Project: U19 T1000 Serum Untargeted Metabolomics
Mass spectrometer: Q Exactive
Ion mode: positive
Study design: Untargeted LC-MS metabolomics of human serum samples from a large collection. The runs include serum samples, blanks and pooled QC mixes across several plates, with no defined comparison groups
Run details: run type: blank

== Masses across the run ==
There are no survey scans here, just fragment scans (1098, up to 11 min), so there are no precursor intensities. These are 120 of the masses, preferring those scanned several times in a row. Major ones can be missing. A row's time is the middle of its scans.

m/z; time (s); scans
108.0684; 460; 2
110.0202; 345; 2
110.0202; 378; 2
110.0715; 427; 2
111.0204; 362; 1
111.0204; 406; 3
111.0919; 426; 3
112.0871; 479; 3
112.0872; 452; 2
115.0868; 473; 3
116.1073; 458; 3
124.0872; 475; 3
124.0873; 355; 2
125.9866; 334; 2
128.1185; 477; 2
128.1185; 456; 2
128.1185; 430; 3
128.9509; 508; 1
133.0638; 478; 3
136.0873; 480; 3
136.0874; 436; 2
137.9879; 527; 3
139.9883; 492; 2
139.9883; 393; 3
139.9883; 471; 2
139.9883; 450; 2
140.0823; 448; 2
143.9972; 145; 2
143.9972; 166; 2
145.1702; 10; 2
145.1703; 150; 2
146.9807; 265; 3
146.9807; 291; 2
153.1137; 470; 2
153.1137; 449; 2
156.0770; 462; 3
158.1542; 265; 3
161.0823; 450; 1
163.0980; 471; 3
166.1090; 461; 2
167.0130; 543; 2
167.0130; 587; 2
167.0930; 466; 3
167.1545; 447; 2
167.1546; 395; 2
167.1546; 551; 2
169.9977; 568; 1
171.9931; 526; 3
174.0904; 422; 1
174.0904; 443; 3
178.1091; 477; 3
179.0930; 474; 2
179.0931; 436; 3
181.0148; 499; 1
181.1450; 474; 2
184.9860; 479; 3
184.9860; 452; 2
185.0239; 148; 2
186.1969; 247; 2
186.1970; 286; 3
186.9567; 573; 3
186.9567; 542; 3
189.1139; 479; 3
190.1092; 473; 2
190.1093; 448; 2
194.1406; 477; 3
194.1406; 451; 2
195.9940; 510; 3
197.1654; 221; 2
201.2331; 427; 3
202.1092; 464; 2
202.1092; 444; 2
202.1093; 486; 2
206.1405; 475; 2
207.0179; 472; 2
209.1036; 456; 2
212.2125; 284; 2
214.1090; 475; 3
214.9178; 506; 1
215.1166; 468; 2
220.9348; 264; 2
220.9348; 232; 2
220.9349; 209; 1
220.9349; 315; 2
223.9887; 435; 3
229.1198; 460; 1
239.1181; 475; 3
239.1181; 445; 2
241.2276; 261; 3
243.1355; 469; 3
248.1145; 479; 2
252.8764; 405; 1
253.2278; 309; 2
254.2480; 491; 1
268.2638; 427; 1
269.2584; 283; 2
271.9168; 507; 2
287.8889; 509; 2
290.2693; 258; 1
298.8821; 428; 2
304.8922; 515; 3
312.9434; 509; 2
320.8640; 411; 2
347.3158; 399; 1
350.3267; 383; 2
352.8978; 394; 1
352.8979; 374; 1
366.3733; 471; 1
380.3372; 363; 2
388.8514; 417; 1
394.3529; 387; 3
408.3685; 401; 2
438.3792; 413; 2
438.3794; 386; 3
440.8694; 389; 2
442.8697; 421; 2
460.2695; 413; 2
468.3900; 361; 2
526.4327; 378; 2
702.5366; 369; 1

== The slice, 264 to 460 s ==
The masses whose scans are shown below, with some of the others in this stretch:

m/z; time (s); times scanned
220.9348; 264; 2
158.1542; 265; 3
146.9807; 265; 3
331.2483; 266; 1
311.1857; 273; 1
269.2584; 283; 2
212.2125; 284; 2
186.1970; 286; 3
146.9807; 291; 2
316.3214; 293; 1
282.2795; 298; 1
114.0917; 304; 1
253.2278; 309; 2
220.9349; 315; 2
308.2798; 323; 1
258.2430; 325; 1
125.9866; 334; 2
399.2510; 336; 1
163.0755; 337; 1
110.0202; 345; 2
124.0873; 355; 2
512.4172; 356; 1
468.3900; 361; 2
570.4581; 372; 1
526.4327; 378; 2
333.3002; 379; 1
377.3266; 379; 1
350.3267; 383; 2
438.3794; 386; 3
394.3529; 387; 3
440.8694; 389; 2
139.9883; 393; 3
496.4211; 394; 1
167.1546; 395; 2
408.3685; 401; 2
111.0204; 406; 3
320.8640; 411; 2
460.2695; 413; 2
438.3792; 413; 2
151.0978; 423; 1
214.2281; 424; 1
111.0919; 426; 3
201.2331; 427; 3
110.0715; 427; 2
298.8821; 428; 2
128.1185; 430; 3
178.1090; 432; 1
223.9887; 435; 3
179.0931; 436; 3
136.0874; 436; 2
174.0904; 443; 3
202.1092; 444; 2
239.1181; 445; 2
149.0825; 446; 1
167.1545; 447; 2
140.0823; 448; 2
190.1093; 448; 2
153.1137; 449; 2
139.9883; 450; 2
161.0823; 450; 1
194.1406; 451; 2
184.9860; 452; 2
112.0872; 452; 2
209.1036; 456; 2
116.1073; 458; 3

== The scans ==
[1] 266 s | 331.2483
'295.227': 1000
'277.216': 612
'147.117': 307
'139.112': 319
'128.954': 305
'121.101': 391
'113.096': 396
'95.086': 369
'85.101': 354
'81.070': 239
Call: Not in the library, but it fragments like FA 18:1;O2 offset by +15.9949 = +O. Formula C18H34O5, [M+H]+. Treat the relationship as a lead only.
Peaks: 295.227 C18H31O3+; 277.216 C18H29O2+; 147.117 C11H15+; 139.112 C9H15O+; 121.101 C9H13+; 113.096 C7H13O+; 95.086 C7H11+; 85.101 C6H13+; 81.070 C6H9+

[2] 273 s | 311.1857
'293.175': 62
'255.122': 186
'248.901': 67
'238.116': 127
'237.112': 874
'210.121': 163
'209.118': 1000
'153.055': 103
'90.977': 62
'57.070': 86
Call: Tentative composition C17H27O5+. Estimated probability 0.83.
Peaks: 293.175 C17H25O4+; 255.122 C13H19O5+; 237.112 C13H17O4+; 209.118 C12H17O3+; 153.055 C8H9O3+; 57.070 C4H9+

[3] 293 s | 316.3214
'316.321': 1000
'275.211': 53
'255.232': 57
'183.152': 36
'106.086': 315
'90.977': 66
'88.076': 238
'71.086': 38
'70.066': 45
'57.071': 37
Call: The ion is C19H42NO2+. Estimated probability 1.00.
Peaks: 316.321 C19H42NO2+ precursor; 71.086 C5H11+; 57.071 C4H9+

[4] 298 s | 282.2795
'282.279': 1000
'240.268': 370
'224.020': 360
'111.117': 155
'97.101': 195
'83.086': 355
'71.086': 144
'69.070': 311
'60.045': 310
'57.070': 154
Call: The ion is C18H36NO+. Estimated probability 1.00.
Structure candidates, most likely first: 0.39 N-[(E)-hexadec-2-enyl]acetamide, CCCCCCCCCCCCCC=CCNC(C)=O as [M+H]+; 0.07 N-[(2S,3R)-3-hydroxyhexadecan-2-yl]acetamide, CCCCCCCCCCCCCC(O)C(C)NC(C)=O as [M+H-H2O]+; 0.54 none of these
Peaks: 282.279 C18H36NO+ precursor; 240.268 C16H34N+; 111.117 C8H15+; 97.101 C7H13+; 83.086 C6H11+; 71.086 C5H11+; 69.070 C5H9+; 60.045 C2H6NO+; 57.070 C4H9+

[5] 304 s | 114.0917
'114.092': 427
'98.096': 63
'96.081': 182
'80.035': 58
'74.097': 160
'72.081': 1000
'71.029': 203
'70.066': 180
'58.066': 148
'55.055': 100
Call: The ion is C6H12NO+. Estimated probability 1.00.
Peaks: 114.092 C6H12NO+ precursor; 96.081 C6H10N+; 72.081 C4H10N+; 70.066 C4H8N+; 58.066 C3H8N+; 55.055 C4H7+

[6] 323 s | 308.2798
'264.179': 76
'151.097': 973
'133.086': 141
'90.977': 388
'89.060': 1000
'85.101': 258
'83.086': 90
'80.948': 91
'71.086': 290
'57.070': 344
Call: C16H38NO4+; most likely C16H34O4 as [M+NH4]+. No structure assigned. Estimated probability 0.97. Likely class: Organooxygen compounds.
Structure candidates for C16H34O4 [M+NH4]+, most likely first: 0.49 2-[2-(2-decoxyethoxy)ethoxy]ethanol, CCCCCCCCCCOCCOCCOCCO; 0.14 2-[2-[2-(8-methylnonoxy)ethoxy]ethoxy]ethanol, CC(C)CCCCCCCOCCOCCOCCO; 0.06 2-[2-[2-(3-methylnonoxy)ethoxy]ethoxy]ethanol, CCCCCCC(C)CCOCCOCCOCCO; 0.04 2-[2-[2-(7-methylnonoxy)ethoxy]ethoxy]ethanol, CCC(C)CCCCCCOCCOCCOCCO; 0.27 none of these
Peaks: 151.097 C6H15O4+; 85.101 C6H13+; 83.086 C6H11+; 71.086 C5H11+; 57.070 C4H9+

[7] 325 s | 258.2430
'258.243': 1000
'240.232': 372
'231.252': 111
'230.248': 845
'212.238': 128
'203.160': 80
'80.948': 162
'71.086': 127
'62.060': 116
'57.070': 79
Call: C15H32NO2+; most likely C15H31NO2 as [M+H]+. No structure assigned. Estimated probability 0.84.
Peaks: 258.243 C15H32NO2+ precursor; 240.232 C15H30NO+; 230.248 C14H32NO+; 212.238 C14H30N+; 71.086 C5H11+; 62.060 C2H8NO+; 57.070 C4H9+

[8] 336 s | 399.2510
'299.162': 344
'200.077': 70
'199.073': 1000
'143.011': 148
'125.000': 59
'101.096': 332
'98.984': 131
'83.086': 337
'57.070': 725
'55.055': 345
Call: Best structure, with high confidence: Tri(butoxyethyl)phosphate, CCCCOCCOP(=O)(OCCOCCCC)OCCOCCCC (C18H39O7P, [M+H]+). Estimated probability 0.96. Likely class: Organic phosphoric acids and derivatives.
Structure candidates for C18H39O7P [M+H]+, most likely first: 0.96 Tri(butoxyethyl)phosphate, CCCCOCCOP(=O)(OCCOCCCC)OCCOCCCC; 0.04 none of these
Peaks: 299.162 C12H28O6P+; 199.073 C6H16O5P+; 143.011 C2H8O5P+; 125.000 C2H6O4P+; 101.096 C6H13O+; 98.984 H4O4P+; 83.086 C6H11+; 57.070 C4H9+; 55.055 C4H7+

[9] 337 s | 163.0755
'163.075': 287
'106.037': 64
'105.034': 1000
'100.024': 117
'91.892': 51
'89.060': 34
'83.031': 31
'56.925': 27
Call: The ion is C10H11O2+. Estimated probability 1.00.
Structure candidates for C10H10O2 [M+H]+, most likely first: 0.41 Benzoylacetone, CC(=O)CC(=O)c1ccccc1; 0.10 Allyl benzoate, C=CCOC(=O)c1ccccc1; 0.49 none of these
Peaks: 163.075 C10H11O2+ precursor; 105.034 C7H5O+

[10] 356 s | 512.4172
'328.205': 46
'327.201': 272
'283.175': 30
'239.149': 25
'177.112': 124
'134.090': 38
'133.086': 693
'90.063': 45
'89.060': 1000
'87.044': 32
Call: C26H58NO8+; most likely C26H54O8 as [M+NH4]+. No structure assigned. Estimated probability 0.96. Likely class: Organooxygen compounds.
Peaks: 327.201 C14H31O8+; 177.112 C8H17O4+; 133.086 C6H13O3+; 89.060 C4H9O2+

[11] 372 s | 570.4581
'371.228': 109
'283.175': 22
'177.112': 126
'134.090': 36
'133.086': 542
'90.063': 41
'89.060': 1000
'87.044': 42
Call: C29H64NO9+; most likely C29H60O9 as [M+NH4]+. No structure assigned. Estimated probability 0.96. Likely class: Organooxygen compounds.
Structure candidates for C29H60O9 [M+NH4]+, most likely first: 0.26 CCCCCCCCCCCC(C)OCCOCCOCCOCCOCCOCCOCCOCCO; 0.14 CCCCCCCCCCCCCOCCOCCOCCOCCOCCOCCOCCOCCO; 0.04 CCCCCCCCCCC(CC)OCCOCCOCCOCCOCCOCCOCCOCCO (in silico); 0.03 CCCCCCC(CCCCCC)OCCOCCOCCOCCOCCOCCOCCOCCO (in silico); 0.53 none of these
Peaks: 371.228 C16H35O9+; 177.112 C8H17O4+; 133.086 C6H13O3+; 89.060 C4H9O2+; 87.044 C4H7O2+

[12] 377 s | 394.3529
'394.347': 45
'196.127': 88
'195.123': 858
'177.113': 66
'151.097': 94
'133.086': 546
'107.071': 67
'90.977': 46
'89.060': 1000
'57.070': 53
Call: C21H48NO5+; most likely C21H44O5 as [M+NH4]+. No structure assigned. Estimated probability 0.98. Likely class: Organooxygen compounds.
Structure candidates for C21H44O5 [M+NH4]+, most likely first: 0.13 2-[2-[2-(2-tridecoxyethoxy)ethoxy]ethoxy]ethanol, CCCCCCCCCCCCCOCCOCCOCCOCCO; 0.06 2-[2-[2-(2-tridecan-7-yloxyethoxy)ethoxy]ethoxy]ethanol, CCCCCCC(CCCCCC)OCCOCCOCCOCCO; 0.04 CCCCCCCCCCCC(C)OCCOCCOCCOCCO (in silico); 0.77 none of these
Peaks: 195.123 C8H19O5+; 151.097 C6H15O4+; 107.071 C4H11O3+; 57.070 C4H9+

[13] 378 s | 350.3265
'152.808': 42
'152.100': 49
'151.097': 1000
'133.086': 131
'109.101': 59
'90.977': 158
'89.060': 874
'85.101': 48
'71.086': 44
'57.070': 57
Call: C19H44NO4+; most likely C19H40O4 as [M+NH4]+. No structure assigned. Estimated probability 0.94. Likely class: Organooxygen compounds.
Structure candidates for C19H40O4 [M+NH4]+, most likely first: 0.50 2-[2-(2-tridecoxyethoxy)ethoxy]ethanol, CCCCCCCCCCCCCOCCOCCOCCO; 0.09 2-[2-(2-tridecan-2-yloxyethoxy)ethoxy]ethanol, CCCCCCCCCCCC(C)OCCOCCOCCO; 0.41 none of these
Peaks: 151.097 C6H15O4+; 109.101 C8H13+; 85.101 C6H13+; 71.086 C5H11+; 57.070 C4H9+

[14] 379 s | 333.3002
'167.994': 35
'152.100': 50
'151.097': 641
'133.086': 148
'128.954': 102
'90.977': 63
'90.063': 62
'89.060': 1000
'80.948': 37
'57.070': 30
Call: Elutes with scan 13, and the two masses fit one molecule, C19H40O4, as [M+NH4]+ there and [M+H]+ here. [M+H]+ of C19H40O4; probably 2-[2-(2-tridecoxyethoxy)ethoxy]ethanol, CCCCCCCCCCCCCOCCOCCOCCO or a near isomer. Estimated probability 0.70. Likely class: Organooxygen compounds.
Peaks: 151.097 C6H15O4+

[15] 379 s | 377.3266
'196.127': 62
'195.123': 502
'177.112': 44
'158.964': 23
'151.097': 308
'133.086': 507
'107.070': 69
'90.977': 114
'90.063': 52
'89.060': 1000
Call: C21H45O5+; most likely C21H44O5 as [M+H]+. No structure assigned. Estimated probability 0.99. Likely class: Organooxygen compounds.
Structure candidates for C21H44O5 [M+H]+, most likely first: 0.46 2-[2-[2-(2-tridecoxyethoxy)ethoxy]ethoxy]ethanol, CCCCCCCCCCCCCOCCOCCOCCOCCO; 0.03 2-[2-[2-[2-(11-methyldodecoxy)ethoxy]ethoxy]ethoxy]ethanol, CC(C)CCCCCCCCCCOCCOCCOCCOCCO; 0.51 none of these
Peaks: 195.123 C8H19O5+; 151.097 C6H15O4+; 107.070 C4H11O3+

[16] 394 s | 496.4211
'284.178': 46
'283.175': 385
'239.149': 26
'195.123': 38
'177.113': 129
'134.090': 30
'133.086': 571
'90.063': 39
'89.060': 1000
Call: C26H58NO7+; most likely C26H54O7 as [M+NH4]+. No structure assigned. Estimated probability 0.92. Likely class: Organooxygen compounds.
Peaks: 283.175 C12H27O7+

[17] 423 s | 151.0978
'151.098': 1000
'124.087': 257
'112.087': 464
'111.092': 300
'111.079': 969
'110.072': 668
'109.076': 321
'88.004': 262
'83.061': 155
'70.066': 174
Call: The ion is C7H11N4+. Estimated probability 0.99.
Peaks: 151.098 C7H11N4+ precursor; 124.087 C6H10N3+; 112.087 C5H10N3+; 111.092 C6H11N2+; 110.072 C5H8N3+; 109.076 C6H9N2+; 83.061 C4H7N2+; 70.066 C4H8N+

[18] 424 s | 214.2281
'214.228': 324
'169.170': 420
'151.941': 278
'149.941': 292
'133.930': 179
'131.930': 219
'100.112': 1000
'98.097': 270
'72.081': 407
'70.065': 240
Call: C12H28N3+; most likely C12H27N3 as [M+H]+. No structure assigned. Estimated probability 0.91.
Peaks: 214.228 C12H28N3+ precursor; 169.170 C10H21N2+; 100.112 C6H14N+; 98.097 C6H12N+; 72.081 C4H10N+; 70.065 C4H8N+

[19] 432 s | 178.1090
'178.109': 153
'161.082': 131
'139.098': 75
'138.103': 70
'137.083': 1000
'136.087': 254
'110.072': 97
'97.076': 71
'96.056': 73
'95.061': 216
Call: The ion is C8H12N5+. Estimated probability 1.00.
Peaks: 178.109 C8H12N5+ precursor; 161.082 C8H9N4+; 139.098 C6H11N4+; 138.103 C7H12N3+; 137.083 C6H9N4+; 136.087 C7H10N3+; 110.072 C5H8N3+; 97.076 C5H9N2+; 96.056 C4H6N3+; 95.061 C5H7N2+

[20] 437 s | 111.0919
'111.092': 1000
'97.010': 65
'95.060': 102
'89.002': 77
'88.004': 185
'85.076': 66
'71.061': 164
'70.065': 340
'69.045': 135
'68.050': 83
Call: The ion is C6H11N2+. Estimated probability 1.00.
Peaks: 111.092 C6H11N2+ precursor; 95.060 C5H7N2+; 85.076 C4H9N2+; 71.061 C3H7N2+; 70.065 C4H8N+; 69.045 C3H5N2+; 68.050 C4H6N+

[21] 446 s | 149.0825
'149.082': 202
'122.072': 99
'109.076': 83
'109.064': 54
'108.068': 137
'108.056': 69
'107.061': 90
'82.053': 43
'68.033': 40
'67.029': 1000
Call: The ion is C7H9N4+. Estimated probability 1.00.
Peaks: 149.082 C7H9N4+ precursor; 122.072 C6H8N3+; 109.076 C6H9N2+; 108.068 C6H8N2+•; 108.056 C5H6N3+; 107.061 C6H7N2+; 67.029 C3H3N2+

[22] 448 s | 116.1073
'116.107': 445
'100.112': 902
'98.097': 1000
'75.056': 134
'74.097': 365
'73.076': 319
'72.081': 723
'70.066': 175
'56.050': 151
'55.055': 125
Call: The ion is C6H14NO+. Estimated probability 1.00.
Peaks: 116.107 C6H14NO+ precursor; 98.097 C6H12N+; 74.097 C4H12N+; 72.081 C4H10N+; 70.066 C4H8N+; 56.050 C3H6N+; 55.055 C4H7+

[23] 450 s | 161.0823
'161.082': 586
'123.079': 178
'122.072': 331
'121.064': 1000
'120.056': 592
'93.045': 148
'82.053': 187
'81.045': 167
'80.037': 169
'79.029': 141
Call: The ion is C8H9N4+. Estimated probability 1.00.
Peaks: 161.082 C8H9N4+ precursor; 122.072 C6H8N3+; 121.064 C6H7N3+•; 120.056 C6H6N3+; 93.045 C5H5N2+; 81.045 C4H5N2+; 80.037 C4H4N2+•; 79.029 C4H3N2+

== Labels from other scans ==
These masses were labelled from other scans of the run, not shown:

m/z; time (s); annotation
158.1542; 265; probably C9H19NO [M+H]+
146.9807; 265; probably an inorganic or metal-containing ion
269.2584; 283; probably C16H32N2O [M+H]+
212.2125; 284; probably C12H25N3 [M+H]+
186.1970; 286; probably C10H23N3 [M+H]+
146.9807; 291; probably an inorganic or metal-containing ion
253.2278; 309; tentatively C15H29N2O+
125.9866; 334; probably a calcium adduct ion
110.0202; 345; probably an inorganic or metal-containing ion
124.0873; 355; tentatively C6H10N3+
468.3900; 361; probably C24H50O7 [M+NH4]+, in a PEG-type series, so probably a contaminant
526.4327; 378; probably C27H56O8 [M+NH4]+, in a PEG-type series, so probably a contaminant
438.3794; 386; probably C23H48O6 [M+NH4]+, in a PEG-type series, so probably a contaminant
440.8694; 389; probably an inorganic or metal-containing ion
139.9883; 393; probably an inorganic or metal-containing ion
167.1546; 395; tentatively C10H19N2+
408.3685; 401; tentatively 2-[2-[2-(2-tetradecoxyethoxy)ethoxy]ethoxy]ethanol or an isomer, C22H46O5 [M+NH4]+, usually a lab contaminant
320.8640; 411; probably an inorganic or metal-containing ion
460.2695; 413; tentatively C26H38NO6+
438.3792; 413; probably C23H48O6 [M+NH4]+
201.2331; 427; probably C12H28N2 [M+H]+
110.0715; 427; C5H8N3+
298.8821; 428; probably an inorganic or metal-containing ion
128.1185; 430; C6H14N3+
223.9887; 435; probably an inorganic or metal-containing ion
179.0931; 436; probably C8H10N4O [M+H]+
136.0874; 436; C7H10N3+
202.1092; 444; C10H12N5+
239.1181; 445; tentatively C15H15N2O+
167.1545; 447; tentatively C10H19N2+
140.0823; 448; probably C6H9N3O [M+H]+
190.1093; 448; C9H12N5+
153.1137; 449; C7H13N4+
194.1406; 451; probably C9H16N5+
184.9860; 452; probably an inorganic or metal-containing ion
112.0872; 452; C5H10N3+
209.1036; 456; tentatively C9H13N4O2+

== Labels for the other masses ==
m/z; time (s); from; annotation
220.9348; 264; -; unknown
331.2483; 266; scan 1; probably C18H34O5 [M+H]+
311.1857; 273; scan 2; tentatively C17H27O5+
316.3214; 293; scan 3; C19H42NO2+
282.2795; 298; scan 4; C18H36NO+
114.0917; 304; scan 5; C6H12NO+
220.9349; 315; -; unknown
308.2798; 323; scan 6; probably C16H34O4 [M+NH4]+
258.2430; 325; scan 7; probably C15H31NO2 [M+H]+
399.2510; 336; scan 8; Tri(butoxyethyl)phosphate, C18H39O7P [M+H]+, usually a lab contaminant
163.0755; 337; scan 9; C10H11O2+
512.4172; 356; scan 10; probably C26H54O8 [M+NH4]+, in a PEG-type series, so probably a contaminant
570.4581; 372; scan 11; probably C29H60O9 [M+NH4]+, in a PEG-type series, so probably a contaminant
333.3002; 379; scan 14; likely 2-[2-(2-tridecoxyethoxy)ethoxy]ethanol or an isomer, C19H40O4 [M+H]+, usually a lab contaminant
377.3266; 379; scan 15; probably C21H44O5 [M+H]+
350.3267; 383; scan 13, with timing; probably [M+NH4]+ of the molecule that gives 333.3002 (likely 2-[2-(2-tridecoxyethoxy)ethoxy]ethanol or an isomer), usually a lab contaminant
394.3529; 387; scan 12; probably C21H44O5 [M+NH4]+, in a PEG-type series, so probably a contaminant
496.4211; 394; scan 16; probably C26H54O7 [M+NH4]+, in a PEG-type series, so probably a contaminant
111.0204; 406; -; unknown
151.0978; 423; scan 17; C7H11N4+
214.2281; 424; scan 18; probably C12H27N3 [M+H]+
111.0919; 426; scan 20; C6H11N2+
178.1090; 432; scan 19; C8H12N5+
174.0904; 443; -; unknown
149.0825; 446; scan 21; C7H9N4+
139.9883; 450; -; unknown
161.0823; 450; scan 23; C8H9N4+
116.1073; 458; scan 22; C6H14NO+

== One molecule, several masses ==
- At 379 s, 2 masses probably come from one molecule, likely 2-[2-(2-tridecoxyethoxy)ethoxy]ethanol or an isomer (C19H40O4), usually a lab contaminant: 333.3002 [M+H]+ and 350.3267 [M+NH4]+.